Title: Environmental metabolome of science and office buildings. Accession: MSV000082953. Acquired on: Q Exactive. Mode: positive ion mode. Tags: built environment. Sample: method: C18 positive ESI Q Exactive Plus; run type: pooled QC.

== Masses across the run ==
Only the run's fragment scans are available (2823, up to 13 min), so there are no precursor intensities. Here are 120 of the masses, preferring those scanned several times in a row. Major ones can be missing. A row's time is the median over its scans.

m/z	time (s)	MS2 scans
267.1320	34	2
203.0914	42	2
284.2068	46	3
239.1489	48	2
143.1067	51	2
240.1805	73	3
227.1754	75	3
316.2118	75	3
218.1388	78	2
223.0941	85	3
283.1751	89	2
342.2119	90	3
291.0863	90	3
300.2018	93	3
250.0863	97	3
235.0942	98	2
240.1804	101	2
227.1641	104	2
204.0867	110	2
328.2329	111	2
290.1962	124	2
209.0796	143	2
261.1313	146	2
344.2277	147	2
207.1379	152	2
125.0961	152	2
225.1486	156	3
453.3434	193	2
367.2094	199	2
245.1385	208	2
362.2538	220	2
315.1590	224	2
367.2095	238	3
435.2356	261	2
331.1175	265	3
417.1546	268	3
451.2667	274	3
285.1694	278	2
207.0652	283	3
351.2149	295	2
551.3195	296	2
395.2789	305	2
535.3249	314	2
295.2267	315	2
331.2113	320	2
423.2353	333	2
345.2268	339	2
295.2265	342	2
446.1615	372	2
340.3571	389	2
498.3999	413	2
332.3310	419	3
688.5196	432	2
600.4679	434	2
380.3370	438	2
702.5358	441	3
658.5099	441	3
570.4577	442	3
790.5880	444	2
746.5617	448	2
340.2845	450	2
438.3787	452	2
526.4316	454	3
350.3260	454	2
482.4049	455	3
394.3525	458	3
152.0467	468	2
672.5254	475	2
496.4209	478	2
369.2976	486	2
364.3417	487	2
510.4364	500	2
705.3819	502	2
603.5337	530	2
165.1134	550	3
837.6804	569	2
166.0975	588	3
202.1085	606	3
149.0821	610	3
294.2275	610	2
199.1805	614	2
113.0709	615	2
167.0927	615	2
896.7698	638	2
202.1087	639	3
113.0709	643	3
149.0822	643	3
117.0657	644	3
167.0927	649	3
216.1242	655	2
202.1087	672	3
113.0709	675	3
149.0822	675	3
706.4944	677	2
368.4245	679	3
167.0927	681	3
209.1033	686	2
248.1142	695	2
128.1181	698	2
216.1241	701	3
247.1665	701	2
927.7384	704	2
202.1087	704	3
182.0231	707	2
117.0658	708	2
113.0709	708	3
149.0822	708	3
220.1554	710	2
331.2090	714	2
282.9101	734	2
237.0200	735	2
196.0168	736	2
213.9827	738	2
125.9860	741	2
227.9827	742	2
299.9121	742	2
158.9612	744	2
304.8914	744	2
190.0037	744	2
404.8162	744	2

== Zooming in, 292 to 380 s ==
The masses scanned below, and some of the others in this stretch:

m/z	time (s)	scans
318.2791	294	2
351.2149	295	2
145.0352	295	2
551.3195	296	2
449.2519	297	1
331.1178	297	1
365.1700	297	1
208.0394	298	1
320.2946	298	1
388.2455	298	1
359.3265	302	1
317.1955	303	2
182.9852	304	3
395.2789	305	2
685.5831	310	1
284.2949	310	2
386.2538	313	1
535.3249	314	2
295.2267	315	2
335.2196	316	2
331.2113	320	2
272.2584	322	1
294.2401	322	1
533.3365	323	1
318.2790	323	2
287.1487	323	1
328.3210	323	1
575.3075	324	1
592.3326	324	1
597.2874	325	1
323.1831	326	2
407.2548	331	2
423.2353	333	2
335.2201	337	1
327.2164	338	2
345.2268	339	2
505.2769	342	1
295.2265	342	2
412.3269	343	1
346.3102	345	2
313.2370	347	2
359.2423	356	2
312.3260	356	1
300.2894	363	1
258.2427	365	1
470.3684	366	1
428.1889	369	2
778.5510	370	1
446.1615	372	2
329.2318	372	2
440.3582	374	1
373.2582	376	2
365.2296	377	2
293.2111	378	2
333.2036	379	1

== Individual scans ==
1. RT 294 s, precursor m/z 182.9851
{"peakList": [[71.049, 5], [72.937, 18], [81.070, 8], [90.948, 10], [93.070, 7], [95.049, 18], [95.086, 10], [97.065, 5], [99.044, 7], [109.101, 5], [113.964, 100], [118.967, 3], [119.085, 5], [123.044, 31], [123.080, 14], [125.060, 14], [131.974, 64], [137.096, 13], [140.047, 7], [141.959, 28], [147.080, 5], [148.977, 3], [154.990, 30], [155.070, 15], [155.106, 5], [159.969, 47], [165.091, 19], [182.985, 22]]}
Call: Probably not a sample metabolite as such: iron adduct ion, FeC5H7N2O2+. (p = 0.93)

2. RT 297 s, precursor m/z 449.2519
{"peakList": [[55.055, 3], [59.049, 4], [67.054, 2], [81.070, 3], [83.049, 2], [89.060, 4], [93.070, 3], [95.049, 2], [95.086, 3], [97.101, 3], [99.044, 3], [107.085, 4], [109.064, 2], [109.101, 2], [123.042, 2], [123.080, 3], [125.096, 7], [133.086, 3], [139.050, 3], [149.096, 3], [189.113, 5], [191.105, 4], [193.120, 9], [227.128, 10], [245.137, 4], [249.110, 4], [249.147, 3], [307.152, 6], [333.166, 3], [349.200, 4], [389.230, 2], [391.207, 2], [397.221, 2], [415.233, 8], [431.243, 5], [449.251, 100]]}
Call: C23H38NaO7+; most likely C23H38O7 as [M+Na]+. No structure assigned. (p = 0.76).
Annotated peaks: 449.251 = C23H38NaO7+ (precursor); 397.221 = C21H33O7+ (C2H5Na lost); 389.230 = C21H34NaO5+ (C2H4O2 lost); 349.200 = C20H29O5+; 307.152 = C15H24NaO5+ (C8H14O2 lost); 249.147 = C13H22NaO3+; 249.110 = C12H18NaO4+; 227.128 = C12H19O4+; 193.120 = C10H18NaO2+; 191.105 = C10H16NaO2+; 189.113 = C9H17O4+; 149.096 = C10H13O+; 133.086 = C6H13O3+; 125.096 = C8H13O+; 123.080 = C8H11O+; 123.042 = C5H8NaO2+; 109.101 = C8H13+; 109.064 = C7H9O+; 107.085 = C8H11+; 99.044 = C5H7O2+; 97.101 = C7H13+; 95.086 = C7H11+; 95.049 = C6H7O+; 93.070 = C7H9+; 89.060 = C4H9O2+; 83.049 = C5H7O+; 81.070 = C6H9+; 67.054 = C5H7+; 59.049 = C3H7O+; 55.055 = C4H7+

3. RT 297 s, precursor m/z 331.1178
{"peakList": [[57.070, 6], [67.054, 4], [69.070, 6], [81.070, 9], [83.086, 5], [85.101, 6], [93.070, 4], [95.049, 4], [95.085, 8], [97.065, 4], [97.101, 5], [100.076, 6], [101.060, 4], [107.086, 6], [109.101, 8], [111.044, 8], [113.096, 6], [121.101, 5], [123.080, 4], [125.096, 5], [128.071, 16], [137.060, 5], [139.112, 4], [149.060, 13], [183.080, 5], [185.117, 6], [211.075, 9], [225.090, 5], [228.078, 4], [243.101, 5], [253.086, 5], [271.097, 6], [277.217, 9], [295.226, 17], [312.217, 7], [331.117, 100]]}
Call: C18H19O6+; most likely C18H18O6 as [M+H]+. No structure assigned. This scan alone may not settle the call. (p = 0.76).
Annotated peaks: 331.117 = C18H19O6+ (precursor); 271.097 = C16H15O4+ (C2H4O2 lost); 253.086 = C16H13O3+ (C2H6O3 lost); 243.101 = C15H15O3+ (C3H4O3 lost); 228.078 = C14H12O3+•; 225.090 = C15H13O2+ (C3H6O4 lost); 211.075 = C14H11O2+ (C4H8O4 lost); 183.080 = C13H11O+ (C5H8O5 lost); 149.060 = C9H9O2+ (C9H10O4 lost); 137.060 = C8H9O2+ (C10H10O4 lost); 125.096 = C8H13O+; 123.080 = C8H11O+; 121.101 = C9H13+; 113.096 = C7H13O+; 111.044 = C6H7O2+; 109.101 = C8H13+; 107.086 = C8H11+; 101.060 = C5H9O2+; 97.101 = C7H13+; 97.065 = C6H9O+; 95.085 = C7H11+; 95.049 = C6H7O+; 93.070 = C7H9+; 85.101 = C6H13+; 83.086 = C6H11+; 81.070 = C6H9+; 69.070 = C5H9+; 67.054 = C5H7+; 57.070 = C4H9+
Candidates for C18H18O6 [M+H]+, with the chance of each: COc1cc(C(C=O)=Cc2cc(OC)c(O)c(OC)c2)ccc1O (in silico) (0.07); Dehydrodiveratraldehyde, COc1cc(C=O)cc(-c2cc(C=O)cc(OC)c2OC)c1OC (0.03); not listed (0.90)

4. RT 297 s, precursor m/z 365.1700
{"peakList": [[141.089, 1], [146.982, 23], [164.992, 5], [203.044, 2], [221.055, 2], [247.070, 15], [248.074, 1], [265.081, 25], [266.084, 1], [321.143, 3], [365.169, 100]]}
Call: Likely bis(2-butoxyethyl) 2-hydroxyethyl phosphate, CCCCOCCOP(=O)(OCCO)OCCOCCCC (C14H31O7P, [M+Na]+). (p = 0.74). Likely class: Organic phosphoric acids and derivatives.
Annotated peaks: 365.169 = C14H31NaO7P+ (precursor); 321.143 = C12H27NaO6P+ (C2H4O lost); 265.081 = C8H19NaO6P+ (C6H12O lost); 247.070 = C8H17NaO5P+ (C6H14O2 lost); 221.055 = C6H15NaO5P+ (C8H16O2 lost); 203.044 = C6H13NaO4P+ (C8H18O3 lost); 164.992 = C2H7NaO5P+; 146.982 = C2H5NaO4P+; 141.089 = C6H14NaO2+
Candidates for C14H31O7P [M+Na]+, with the chance of each: bis(2-butoxyethyl) 2-hydroxyethyl phosphate, CCCCOCCOP(=O)(OCCO)OCCOCCCC (0.74); not listed (0.26)

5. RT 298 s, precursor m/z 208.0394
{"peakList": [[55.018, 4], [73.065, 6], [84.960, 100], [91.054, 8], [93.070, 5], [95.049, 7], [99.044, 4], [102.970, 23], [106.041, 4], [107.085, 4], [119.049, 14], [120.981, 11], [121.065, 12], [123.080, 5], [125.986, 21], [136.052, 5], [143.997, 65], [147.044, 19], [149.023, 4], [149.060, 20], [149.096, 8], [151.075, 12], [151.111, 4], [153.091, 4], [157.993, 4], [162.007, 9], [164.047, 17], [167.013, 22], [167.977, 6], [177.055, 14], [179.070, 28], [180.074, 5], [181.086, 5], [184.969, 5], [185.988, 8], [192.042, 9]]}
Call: Probably not a sample metabolite as such: calcium adduct ion, CaC7H10N3O2+. (p = 0.50)

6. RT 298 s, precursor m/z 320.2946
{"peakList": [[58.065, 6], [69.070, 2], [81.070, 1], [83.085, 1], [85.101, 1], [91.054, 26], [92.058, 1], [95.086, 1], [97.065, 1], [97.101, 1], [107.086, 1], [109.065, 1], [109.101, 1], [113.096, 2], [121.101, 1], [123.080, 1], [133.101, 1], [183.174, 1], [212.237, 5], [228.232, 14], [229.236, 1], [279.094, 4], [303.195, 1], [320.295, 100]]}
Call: C21H38NO+; most likely C21H38NO as [M]+. No structure assigned. (p = 0.91). Likely class: Benzene and substituted derivatives.
Annotated peaks: 320.295 = C21H38NO+ (precursor); 228.232 = C14H30NO+ (C7H8 lost); 212.237 = C14H30N+ (C7H8O lost); 121.101 = C9H13+ (C12H25NO lost); 113.096 = C7H13O+; 97.101 = C7H13+; 95.086 = C7H11+; 91.054 = C7H7+; 85.101 = C6H13+; 83.085 = C6H11+; 81.070 = C6H9+; 69.070 = C5H9+; 58.065 = C3H8N+

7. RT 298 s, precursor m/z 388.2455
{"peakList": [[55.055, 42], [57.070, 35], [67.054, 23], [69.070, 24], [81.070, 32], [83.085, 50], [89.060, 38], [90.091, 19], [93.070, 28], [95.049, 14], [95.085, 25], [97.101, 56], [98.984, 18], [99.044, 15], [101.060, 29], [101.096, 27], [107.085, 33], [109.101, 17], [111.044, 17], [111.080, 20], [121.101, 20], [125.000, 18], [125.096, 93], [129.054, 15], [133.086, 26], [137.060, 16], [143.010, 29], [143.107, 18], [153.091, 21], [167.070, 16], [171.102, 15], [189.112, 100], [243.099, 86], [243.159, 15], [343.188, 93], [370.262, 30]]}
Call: C16H39NO7P+; most likely C16H35O7P as [M+NH4]+. No structure assigned. (p = 0.77). Likely class: Organic phosphoric acids and derivatives. This scan alone may not settle the call.
Annotated peaks: 343.188 = C14H32O7P+ (C2H7N lost); 243.159 = C13H23O4+; 243.099 = C8H20O6P+ (C8H19NO lost); 189.112 = C9H17O4+; 171.102 = C9H15O3+; 167.070 = C9H11O3+; 153.091 = C9H13O2+; 143.107 = C8H15O2+; 143.010 = C2H8O5P+; 137.060 = C8H9O2+; 133.086 = C6H13O3+; 129.054 = C6H9O3+; 125.096 = C8H13O+; 125.000 = C2H6O4P+; 121.101 = C9H13+; 111.080 = C7H11O+; 111.044 = C6H7O2+; 109.101 = C8H13+; 107.085 = C8H11+; 101.096 = C6H13O+; 101.060 = C5H9O2+; 99.044 = C5H7O2+; 98.984 = H4O4P+; 97.101 = C7H13+; 95.085 = C7H11+; 95.049 = C6H7O+; 93.070 = C7H9+; 89.060 = C4H9O2+; 83.085 = C6H11+; 81.070 = C6H9+; 69.070 = C5H9+; 67.054 = C5H7+; 57.070 = C4H9+; 55.055 = C4H7+

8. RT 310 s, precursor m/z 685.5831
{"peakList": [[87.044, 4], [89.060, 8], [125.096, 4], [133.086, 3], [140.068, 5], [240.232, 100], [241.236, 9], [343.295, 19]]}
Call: Ion formula C38H77N4O6+; adduct and structure open. (p = 0.97).
Annotated peaks: 343.295 = C19H39N2O3+; 240.232 = C15H30NO+

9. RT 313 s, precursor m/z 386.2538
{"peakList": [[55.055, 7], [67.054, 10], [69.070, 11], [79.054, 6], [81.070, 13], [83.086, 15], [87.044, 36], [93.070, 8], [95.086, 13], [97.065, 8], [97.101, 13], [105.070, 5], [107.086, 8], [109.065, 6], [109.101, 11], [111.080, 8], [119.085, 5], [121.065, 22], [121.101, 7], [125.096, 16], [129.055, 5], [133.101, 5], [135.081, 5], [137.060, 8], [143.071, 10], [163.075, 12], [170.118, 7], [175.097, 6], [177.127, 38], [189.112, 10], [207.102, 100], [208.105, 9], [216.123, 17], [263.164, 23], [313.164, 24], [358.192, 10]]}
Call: C20H36NO6+; most likely C20H32O6 as [M+NH4]+. No structure assigned. (p = 0.95).
Annotated peaks: 313.164 = C16H25O6+ (C4H11N lost); 216.123 = C10H18NO4+ (C10H18O2 lost); 207.102 = C12H15O3+; 189.112 = C9H17O4+ (C11H19NO2 lost); 177.127 = C12H17O+; 175.097 = C8H15O4+; 170.118 = C9H16NO2+; 163.075 = C10H11O2+; 143.071 = C7H11O3+; 137.060 = C8H9O2+; 135.081 = C9H11O+; 133.101 = C10H13+; 129.055 = C6H9O3+; 125.096 = C8H13O+; 121.101 = C9H13+; 121.065 = C8H9O+; 119.085 = C9H11+; 111.080 = C7H11O+; 109.101 = C8H13+; 109.065 = C7H9O+; 107.086 = C8H11+; 105.070 = C8H9+; 97.101 = C7H13+; 97.065 = C6H9O+; 95.086 = C7H11+; 93.070 = C7H9+; 87.044 = C4H7O2+; 83.086 = C6H11+; 81.070 = C6H9+; 79.054 = C6H7+; 69.070 = C5H9+; 67.054 = C5H7+; 55.055 = C4H7+
Candidates for C20H32O6 [M+NH4]+, with the chance of each: Cc1cc(CCC(=O)OCCOCCOCCO)cc(C(C)(C)C)c1O (0.49); not listed (0.51)

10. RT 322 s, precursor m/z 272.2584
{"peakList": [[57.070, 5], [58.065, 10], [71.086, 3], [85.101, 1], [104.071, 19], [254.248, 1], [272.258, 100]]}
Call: Likely 2-(Dodecyldimethylammonio)acetate, CCCCCCCCCCCC[N+](C)(C)CC(=O)[O-] or a close isomer (C16H33NO2, [M+H]+). (p = 0.82). Likely class: Carboxylic acids and derivatives.
Annotated peaks: 272.258 = C16H34NO2+ (precursor); 254.248 = C16H32NO+ (H2O lost); 104.071 = C4H10NO2+ (C12H24 lost); 85.101 = C6H13+ (C10H21NO2 lost); 71.086 = C5H11+; 58.065 = C3H8N+; 57.070 = C4H9+

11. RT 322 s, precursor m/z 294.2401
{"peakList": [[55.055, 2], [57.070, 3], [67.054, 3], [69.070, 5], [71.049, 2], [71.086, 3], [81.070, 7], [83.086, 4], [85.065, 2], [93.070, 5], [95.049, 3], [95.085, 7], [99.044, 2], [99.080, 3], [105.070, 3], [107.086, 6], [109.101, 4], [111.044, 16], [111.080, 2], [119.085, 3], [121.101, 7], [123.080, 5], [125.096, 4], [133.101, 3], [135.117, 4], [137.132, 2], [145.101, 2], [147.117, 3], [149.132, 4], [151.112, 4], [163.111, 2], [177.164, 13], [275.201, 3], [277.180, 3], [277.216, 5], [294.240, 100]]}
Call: Elutes with scan 10, and together they fit one molecule, C16H33NO2, as [M+H]+ there and [M+Na]+ here. So this ion is probably C16H33NNaO2+.
Annotated peaks: 294.240 = C16H33NNaO2+ (precursor); 177.164 = C13H21+; 151.112 = C10H15O+; 149.132 = C11H17+; 147.117 = C11H15+; 137.132 = C10H17+; 135.117 = C10H15+; 133.101 = C10H13+; 125.096 = C8H13O+; 123.080 = C8H11O+; 121.101 = C9H13+; 119.085 = C9H11+; 111.080 = C7H11O+; 109.101 = C8H13+; 107.086 = C8H11+; 105.070 = C8H9+; 99.080 = C6H11O+ (C10H22NNaO lost); 99.044 = C5H7O2+; 95.085 = C7H11+; 95.049 = C6H7O+; 93.070 = C7H9+; 85.065 = C5H9O+; 83.086 = C6H11+; 81.070 = C6H9+; 71.086 = C5H11+; 71.049 = C4H7O+; 69.070 = C5H9+; 67.054 = C5H7+; 57.070 = C4H9+; 55.055 = C4H7+

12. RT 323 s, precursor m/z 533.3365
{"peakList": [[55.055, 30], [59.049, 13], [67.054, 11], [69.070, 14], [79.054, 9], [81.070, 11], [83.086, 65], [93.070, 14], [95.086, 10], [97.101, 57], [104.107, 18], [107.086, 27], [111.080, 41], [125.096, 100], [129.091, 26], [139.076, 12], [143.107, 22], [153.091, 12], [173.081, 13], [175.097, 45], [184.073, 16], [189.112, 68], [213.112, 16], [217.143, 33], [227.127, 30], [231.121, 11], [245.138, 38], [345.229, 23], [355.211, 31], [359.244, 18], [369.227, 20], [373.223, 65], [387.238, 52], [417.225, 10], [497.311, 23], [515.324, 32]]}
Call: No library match. Formula candidates: C26H50N2O7P+ 0.26. Small ions: 173.081 C8H13O4+, 143.107 C8H15O2+, 139.076 C8H11O2+, 129.091 C7H13O2+, 125.096 C8H13O+, 111.080 C7H11O+, 107.086 C8H11+, 104.107 C5H14NO+, 97.101 C7H13+, 95.086 C7H11+, 93.070 C7H9+, 83.086 C6H11+, 81.070 C6H9+, 79.054 C6H7+, 69.070 C5H9+, 67.054 C5H7+, 59.049 C3H7O+, 55.055 C4H7+. Often a marker: 104.107 (choline); isomers are possible.

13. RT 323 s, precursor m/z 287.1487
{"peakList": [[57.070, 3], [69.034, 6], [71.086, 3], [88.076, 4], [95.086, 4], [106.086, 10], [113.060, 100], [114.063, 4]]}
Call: [M+H]+ of C14H22O6; best candidate, uncertain: C=C(C)C(=O)OCCOCCOCCOC(=O)C(=C)C. (p = 0.65).
Annotated peaks: 113.060 = C6H9O2+ (C8H14O4 lost); 69.034 = C4H5O+
Candidates for C14H22O6 [M+H]+, with the chance of each: C=C(C)C(=O)OCCOCCOCCOC(=O)C(=C)C (0.65); not listed (0.35)

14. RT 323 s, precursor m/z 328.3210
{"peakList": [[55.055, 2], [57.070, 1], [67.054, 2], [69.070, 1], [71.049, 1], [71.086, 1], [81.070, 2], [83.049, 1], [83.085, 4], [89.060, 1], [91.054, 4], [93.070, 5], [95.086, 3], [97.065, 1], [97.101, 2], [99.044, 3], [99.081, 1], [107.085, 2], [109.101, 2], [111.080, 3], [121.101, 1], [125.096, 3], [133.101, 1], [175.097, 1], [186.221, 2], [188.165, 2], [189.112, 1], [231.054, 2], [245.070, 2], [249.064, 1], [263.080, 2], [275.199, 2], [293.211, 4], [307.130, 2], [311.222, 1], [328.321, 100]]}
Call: Tentative composition C20H42NO2+. (p = 0.81).
Annotated peaks: 328.321 = C20H42NO2+ (precursor); 188.165 = C10H22NO2+ (C10H20 lost); 186.221 = C12H28N+ (C8H14O2 lost); 133.101 = C10H13+; 125.096 = C8H13O+; 121.101 = C9H13+; 111.080 = C7H11O+; 109.101 = C8H13+; 107.085 = C8H11+; 99.081 = C6H11O+; 99.044 = C5H7O2+; 97.101 = C7H13+; 97.065 = C6H9O+; 95.086 = C7H11+; 93.070 = C7H9+; 91.054 = C7H7+; 83.085 = C6H11+; 83.049 = C5H7O+; 81.070 = C6H9+; 71.086 = C5H11+; 71.049 = C4H7O+; 69.070 = C5H9+; 67.054 = C5H7+; 57.070 = C4H9+; 55.055 = C4H7+

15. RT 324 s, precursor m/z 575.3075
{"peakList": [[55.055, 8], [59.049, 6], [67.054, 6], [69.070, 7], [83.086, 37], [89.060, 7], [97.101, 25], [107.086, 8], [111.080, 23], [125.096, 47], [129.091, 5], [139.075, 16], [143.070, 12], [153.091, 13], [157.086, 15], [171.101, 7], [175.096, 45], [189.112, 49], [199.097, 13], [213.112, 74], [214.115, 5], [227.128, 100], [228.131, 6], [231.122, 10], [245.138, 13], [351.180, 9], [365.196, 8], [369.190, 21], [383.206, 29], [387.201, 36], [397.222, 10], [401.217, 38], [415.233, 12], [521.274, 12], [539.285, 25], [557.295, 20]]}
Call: Tentative composition C28H47O12+.
Annotated peaks: 557.295 = C28H45O11+ (H2O lost); 539.285 = C28H43O10+ (2 H2O lost); 521.274 = C28H41O9+ (3 H2O lost); 415.233 = C21H35O8+ (C7H12O4 lost); 401.217 = C20H33O8+ (C8H14O4 lost); 397.222 = C21H33O7+ (C7H14O5 lost); 387.201 = C19H31O8+ (C9H16O4 lost); 383.206 = C20H31O7+ (C8H16O5 lost); 369.190 = C19H29O7+; 365.196 = C20H29O6+; 351.180 = C19H27O6+; 245.138 = C12H21O5+; 231.122 = C11H19O5+; 227.128 = C12H19O4+; 213.112 = C11H17O4+; 199.097 = C10H15O4+; 189.112 = C9H17O4+; 175.096 = C8H15O4+; 171.101 = C9H15O3+; 157.086 = C8H13O3+; 153.091 = C9H13O2+; 143.070 = C7H11O3+; 139.075 = C8H11O2+; 129.091 = C7H13O2+; 125.096 = C8H13O+; 111.080 = C7H11O+; 107.086 = C8H11+; 97.101 = C7H13+; 89.060 = C4H9O2+; 83.086 = C6H11+; 69.070 = C5H9+; 67.054 = C5H7+; 59.049 = C3H7O+; 55.055 = C4H7+

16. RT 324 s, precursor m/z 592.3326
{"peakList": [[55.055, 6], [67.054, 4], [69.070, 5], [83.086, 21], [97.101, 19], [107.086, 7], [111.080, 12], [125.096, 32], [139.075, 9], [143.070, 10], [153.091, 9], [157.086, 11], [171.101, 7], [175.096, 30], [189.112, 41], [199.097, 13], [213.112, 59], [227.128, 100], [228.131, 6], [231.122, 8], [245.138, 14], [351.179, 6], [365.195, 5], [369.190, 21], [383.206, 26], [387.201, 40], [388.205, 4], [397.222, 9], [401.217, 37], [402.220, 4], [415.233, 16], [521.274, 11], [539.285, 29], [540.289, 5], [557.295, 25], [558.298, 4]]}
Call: Tentative composition C28H50NO12+.
Annotated peaks: 557.295 = C28H45O11+ (H2O + NH3 lost); 539.285 = C28H43O10+ (2 H2O + NH3 lost); 521.274 = C28H41O9+; 415.233 = C21H35O8+ (C7H15NO4 lost); 401.217 = C20H33O8+ (C8H17NO4 lost); 397.222 = C21H33O7+ (C7H17NO5 lost); 387.201 = C19H31O8+; 383.206 = C20H31O7+; 369.190 = C19H29O7+; 245.138 = C12H21O5+; 231.122 = C11H19O5+; 227.128 = C12H19O4+; 213.112 = C11H17O4+; 199.097 = C10H15O4+; 189.112 = C9H17O4+; 175.096 = C8H15O4+; 171.101 = C9H15O3+; 157.086 = C8H13O3+; 153.091 = C9H13O2+; 143.070 = C7H11O3+; 139.075 = C8H11O2+; 125.096 = C8H13O+; 111.080 = C7H11O+; 107.086 = C8H11+; 97.101 = C7H13+; 83.086 = C6H11+; 69.070 = C5H9+; 55.055 = C4H7+

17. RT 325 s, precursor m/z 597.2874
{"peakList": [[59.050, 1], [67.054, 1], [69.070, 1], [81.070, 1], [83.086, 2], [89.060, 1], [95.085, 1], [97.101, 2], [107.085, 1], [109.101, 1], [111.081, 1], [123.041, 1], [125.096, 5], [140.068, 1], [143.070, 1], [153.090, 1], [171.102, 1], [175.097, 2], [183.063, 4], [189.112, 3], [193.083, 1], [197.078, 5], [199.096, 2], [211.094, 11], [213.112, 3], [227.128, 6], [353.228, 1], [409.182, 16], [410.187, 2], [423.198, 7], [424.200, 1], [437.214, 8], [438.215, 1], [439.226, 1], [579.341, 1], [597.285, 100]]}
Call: Tentative composition C28H46NaO12+.
Annotated peaks: 597.285 = C28H46NaO12+ (precursor); 437.214 = C21H34NaO8+ (C7H12O4 lost); 423.198 = C20H32NaO8+ (C8H14O4 lost); 409.182 = C19H30NaO8+ (C9H16O4 lost); 227.128 = C12H19O4+; 213.112 = C11H17O4+; 211.094 = C9H16NaO4+; 199.096 = C10H15O4+; 197.078 = C8H14NaO4+; 193.083 = C9H14NaO3+; 189.112 = C9H17O4+; 183.063 = C7H12NaO4+; 175.097 = C8H15O4+; 153.090 = C9H13O2+; 143.070 = C7H11O3+; 125.096 = C8H13O+; 123.041 = C5H8NaO2+; 111.081 = C7H11O+; 109.101 = C8H13+; 107.085 = C8H11+; 97.101 = C7H13+; 95.085 = C7H11+; 89.060 = C4H9O2+; 83.086 = C6H11+; 69.070 = C5H9+; 67.054 = C5H7+; 59.050 = C3H7O+

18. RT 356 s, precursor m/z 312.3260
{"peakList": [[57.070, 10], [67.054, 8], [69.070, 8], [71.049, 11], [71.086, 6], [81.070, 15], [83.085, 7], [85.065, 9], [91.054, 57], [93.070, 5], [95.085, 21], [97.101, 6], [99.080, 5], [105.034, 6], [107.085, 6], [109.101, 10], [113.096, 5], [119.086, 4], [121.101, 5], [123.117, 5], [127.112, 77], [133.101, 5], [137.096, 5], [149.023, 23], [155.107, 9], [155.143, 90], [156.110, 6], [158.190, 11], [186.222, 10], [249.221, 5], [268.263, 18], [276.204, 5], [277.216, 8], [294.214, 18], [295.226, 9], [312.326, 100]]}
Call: Ion formula C20H42NO+; adduct and structure open. This scan alone may not settle the call. (p = 0.91).
Annotated peaks: 312.326 = C20H42NO+ (precursor); 268.263 = C17H34NO+ (C3H8 lost); 186.222 = C12H28N+ (C8H14O lost); 158.190 = C10H24N+ (C10H18O lost); 155.143 = C10H19O+ (C10H23N lost); 127.112 = C8H15O+ (C12H27N lost); 123.117 = C9H15+; 121.101 = C9H13+; 113.096 = C7H13O+ (C13H29N lost); 109.101 = C8H13+; 107.085 = C8H11+; 99.080 = C6H11O+; 97.101 = C7H13+; 95.085 = C7H11+; 93.070 = C7H9+; 85.065 = C5H9O+; 83.085 = C6H11+; 81.070 = C6H9+; 71.086 = C5H11+; 71.049 = C4H7O+; 69.070 = C5H9+; 67.054 = C5H7+; 57.070 = C4H9+

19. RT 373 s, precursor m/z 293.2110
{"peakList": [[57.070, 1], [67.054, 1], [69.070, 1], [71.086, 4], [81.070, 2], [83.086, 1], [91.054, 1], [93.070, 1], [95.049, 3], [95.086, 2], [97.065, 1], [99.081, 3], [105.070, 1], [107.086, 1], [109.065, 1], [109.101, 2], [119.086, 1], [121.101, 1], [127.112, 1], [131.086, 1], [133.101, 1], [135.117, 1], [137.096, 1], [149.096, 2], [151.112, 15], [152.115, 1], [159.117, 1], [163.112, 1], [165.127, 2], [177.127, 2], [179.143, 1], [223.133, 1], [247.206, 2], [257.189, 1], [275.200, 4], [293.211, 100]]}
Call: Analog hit: FA 18:3;O | [M+H-H2O]+ | delta +15.9949 | +O. That gives C18H29O3+. Treat the relationship as a lead only.
Annotated peaks: 293.211 = C18H29O3+ (precursor); 275.200 = C18H27O2+ (H2O lost); 179.143 = C12H19O+ (C6H10O2 lost); 177.127 = C12H17O+ (C6H12O2 lost); 165.127 = C11H17O+ (C7H12O2 lost); 163.112 = C11H15O+ (C7H14O2 lost); 159.117 = C12H15+ (C6H14O3 lost); 151.112 = C10H15O+ (C8H14O2 lost); 149.096 = C10H13O+ (C8H16O2 lost); 137.096 = C9H13O+ (C9H16O2 lost); 135.117 = C10H15+ (C8H14O3 lost); 133.101 = C10H13+ (C8H16O3 lost); 131.086 = C10H11+ (C8H18O3 lost); 121.101 = C9H13+ (C9H16O3 lost); 119.086 = C9H11+ (C9H18O3 lost); 109.101 = C8H13+ (C10H16O3 lost); 109.065 = C7H9O+ (C11H20O2 lost); 107.086 = C8H11+ (C10H18O3 lost); 105.070 = C8H9+ (C10H20O3 lost); 99.081 = C6H11O+ (C12H18O2 lost); 97.065 = C6H9O+ (C12H20O2 lost); 95.086 = C7H11+ (C11H18O3 lost); 95.049 = C6H7O+ (C12H22O2 lost); 93.070 = C7H9+; 91.054 = C7H7+; 83.086 = C6H11+; 81.070 = C6H9+; 71.086 = C5H11+; 69.070 = C5H9+; 67.054 = C5H7+; 57.070 = C4H9+

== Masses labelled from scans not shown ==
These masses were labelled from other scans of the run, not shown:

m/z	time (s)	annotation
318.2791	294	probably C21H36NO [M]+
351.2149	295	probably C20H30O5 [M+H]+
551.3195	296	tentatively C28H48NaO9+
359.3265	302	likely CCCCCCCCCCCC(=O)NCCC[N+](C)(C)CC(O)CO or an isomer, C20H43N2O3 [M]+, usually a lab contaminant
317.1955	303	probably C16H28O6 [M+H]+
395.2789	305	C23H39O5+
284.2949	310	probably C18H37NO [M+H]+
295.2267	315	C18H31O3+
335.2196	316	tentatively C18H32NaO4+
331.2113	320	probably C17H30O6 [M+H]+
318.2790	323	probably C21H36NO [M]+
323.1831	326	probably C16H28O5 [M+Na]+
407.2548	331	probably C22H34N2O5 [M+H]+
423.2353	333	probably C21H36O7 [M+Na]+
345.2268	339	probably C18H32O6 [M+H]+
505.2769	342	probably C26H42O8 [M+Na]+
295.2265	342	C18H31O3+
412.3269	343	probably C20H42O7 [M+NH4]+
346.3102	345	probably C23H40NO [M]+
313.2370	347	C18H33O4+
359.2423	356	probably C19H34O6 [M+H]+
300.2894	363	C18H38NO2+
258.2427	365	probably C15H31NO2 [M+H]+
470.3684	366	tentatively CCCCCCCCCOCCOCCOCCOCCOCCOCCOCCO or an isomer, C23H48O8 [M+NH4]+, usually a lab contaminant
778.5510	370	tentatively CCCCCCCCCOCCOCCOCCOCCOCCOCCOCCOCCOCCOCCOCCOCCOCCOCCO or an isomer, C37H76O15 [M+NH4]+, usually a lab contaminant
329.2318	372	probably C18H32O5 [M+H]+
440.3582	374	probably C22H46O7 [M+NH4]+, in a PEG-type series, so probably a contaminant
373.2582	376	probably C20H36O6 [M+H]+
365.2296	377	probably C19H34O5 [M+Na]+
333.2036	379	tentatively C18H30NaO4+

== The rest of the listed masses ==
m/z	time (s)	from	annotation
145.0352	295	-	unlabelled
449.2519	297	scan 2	probably C23H38O7 [M+Na]+
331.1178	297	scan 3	probably C18H18O6 [M+H]+
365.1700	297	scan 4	likely bis(2-butoxyethyl) 2-hydroxyethyl phosphate, C14H31O7P [M+Na]+, usually a lab contaminant
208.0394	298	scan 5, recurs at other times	probably a calcium adduct ion (perhaps background, or a peak's tail)
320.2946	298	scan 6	probably C21H38NO [M]+
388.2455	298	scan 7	probably C16H35O7P [M+NH4]+
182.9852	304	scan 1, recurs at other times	probably an iron adduct ion (perhaps background, or a peak's tail)
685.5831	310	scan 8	C38H77N4O6+
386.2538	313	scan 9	probably C20H32O6 [M+NH4]+
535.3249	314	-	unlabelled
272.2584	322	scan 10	likely 2-(Dodecyldimethylammonio)acetate or an isomer, C16H33NO2 [M+H]+, usually a lab contaminant
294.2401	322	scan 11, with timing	probably [M+Na]+ of the molecule that gives 272.2584 (likely 2-(Dodecyldimethylammonio)acetate or an isomer), usually a lab contaminant
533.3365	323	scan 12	unlabelled
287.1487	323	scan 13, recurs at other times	tentatively C=C(C)C(=O)OCCOCCOCCOC(=O)C(=C)C, C14H22O6 [M+H]+, usually a lab contaminant (perhaps background, or a peak's tail)
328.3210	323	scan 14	tentatively C20H42NO2+
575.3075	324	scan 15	tentatively C28H47O12+
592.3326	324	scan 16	tentatively C28H50NO12+
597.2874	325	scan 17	tentatively C28H46NaO12+
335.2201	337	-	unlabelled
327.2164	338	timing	probably [M+H-H2O]+ of the molecule that gives 345.2268 (C18H32O6)
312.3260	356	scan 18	probably C20H42NO+
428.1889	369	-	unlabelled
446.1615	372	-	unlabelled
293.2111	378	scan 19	C18H29O3+

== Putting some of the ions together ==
- At 322 s, 2 masses probably come from one molecule, likely 2-(Dodecyldimethylammonio)acetate or an isomer (C16H33NO2), usually a lab contaminant: 272.2584 [M+H]+ and 294.2401 [M+Na]+.
- At 339 s, 2 masses probably come from one molecule, C18H32O6: 345.2268 [M+H]+ and 327.2164 [M+H-H2O]+.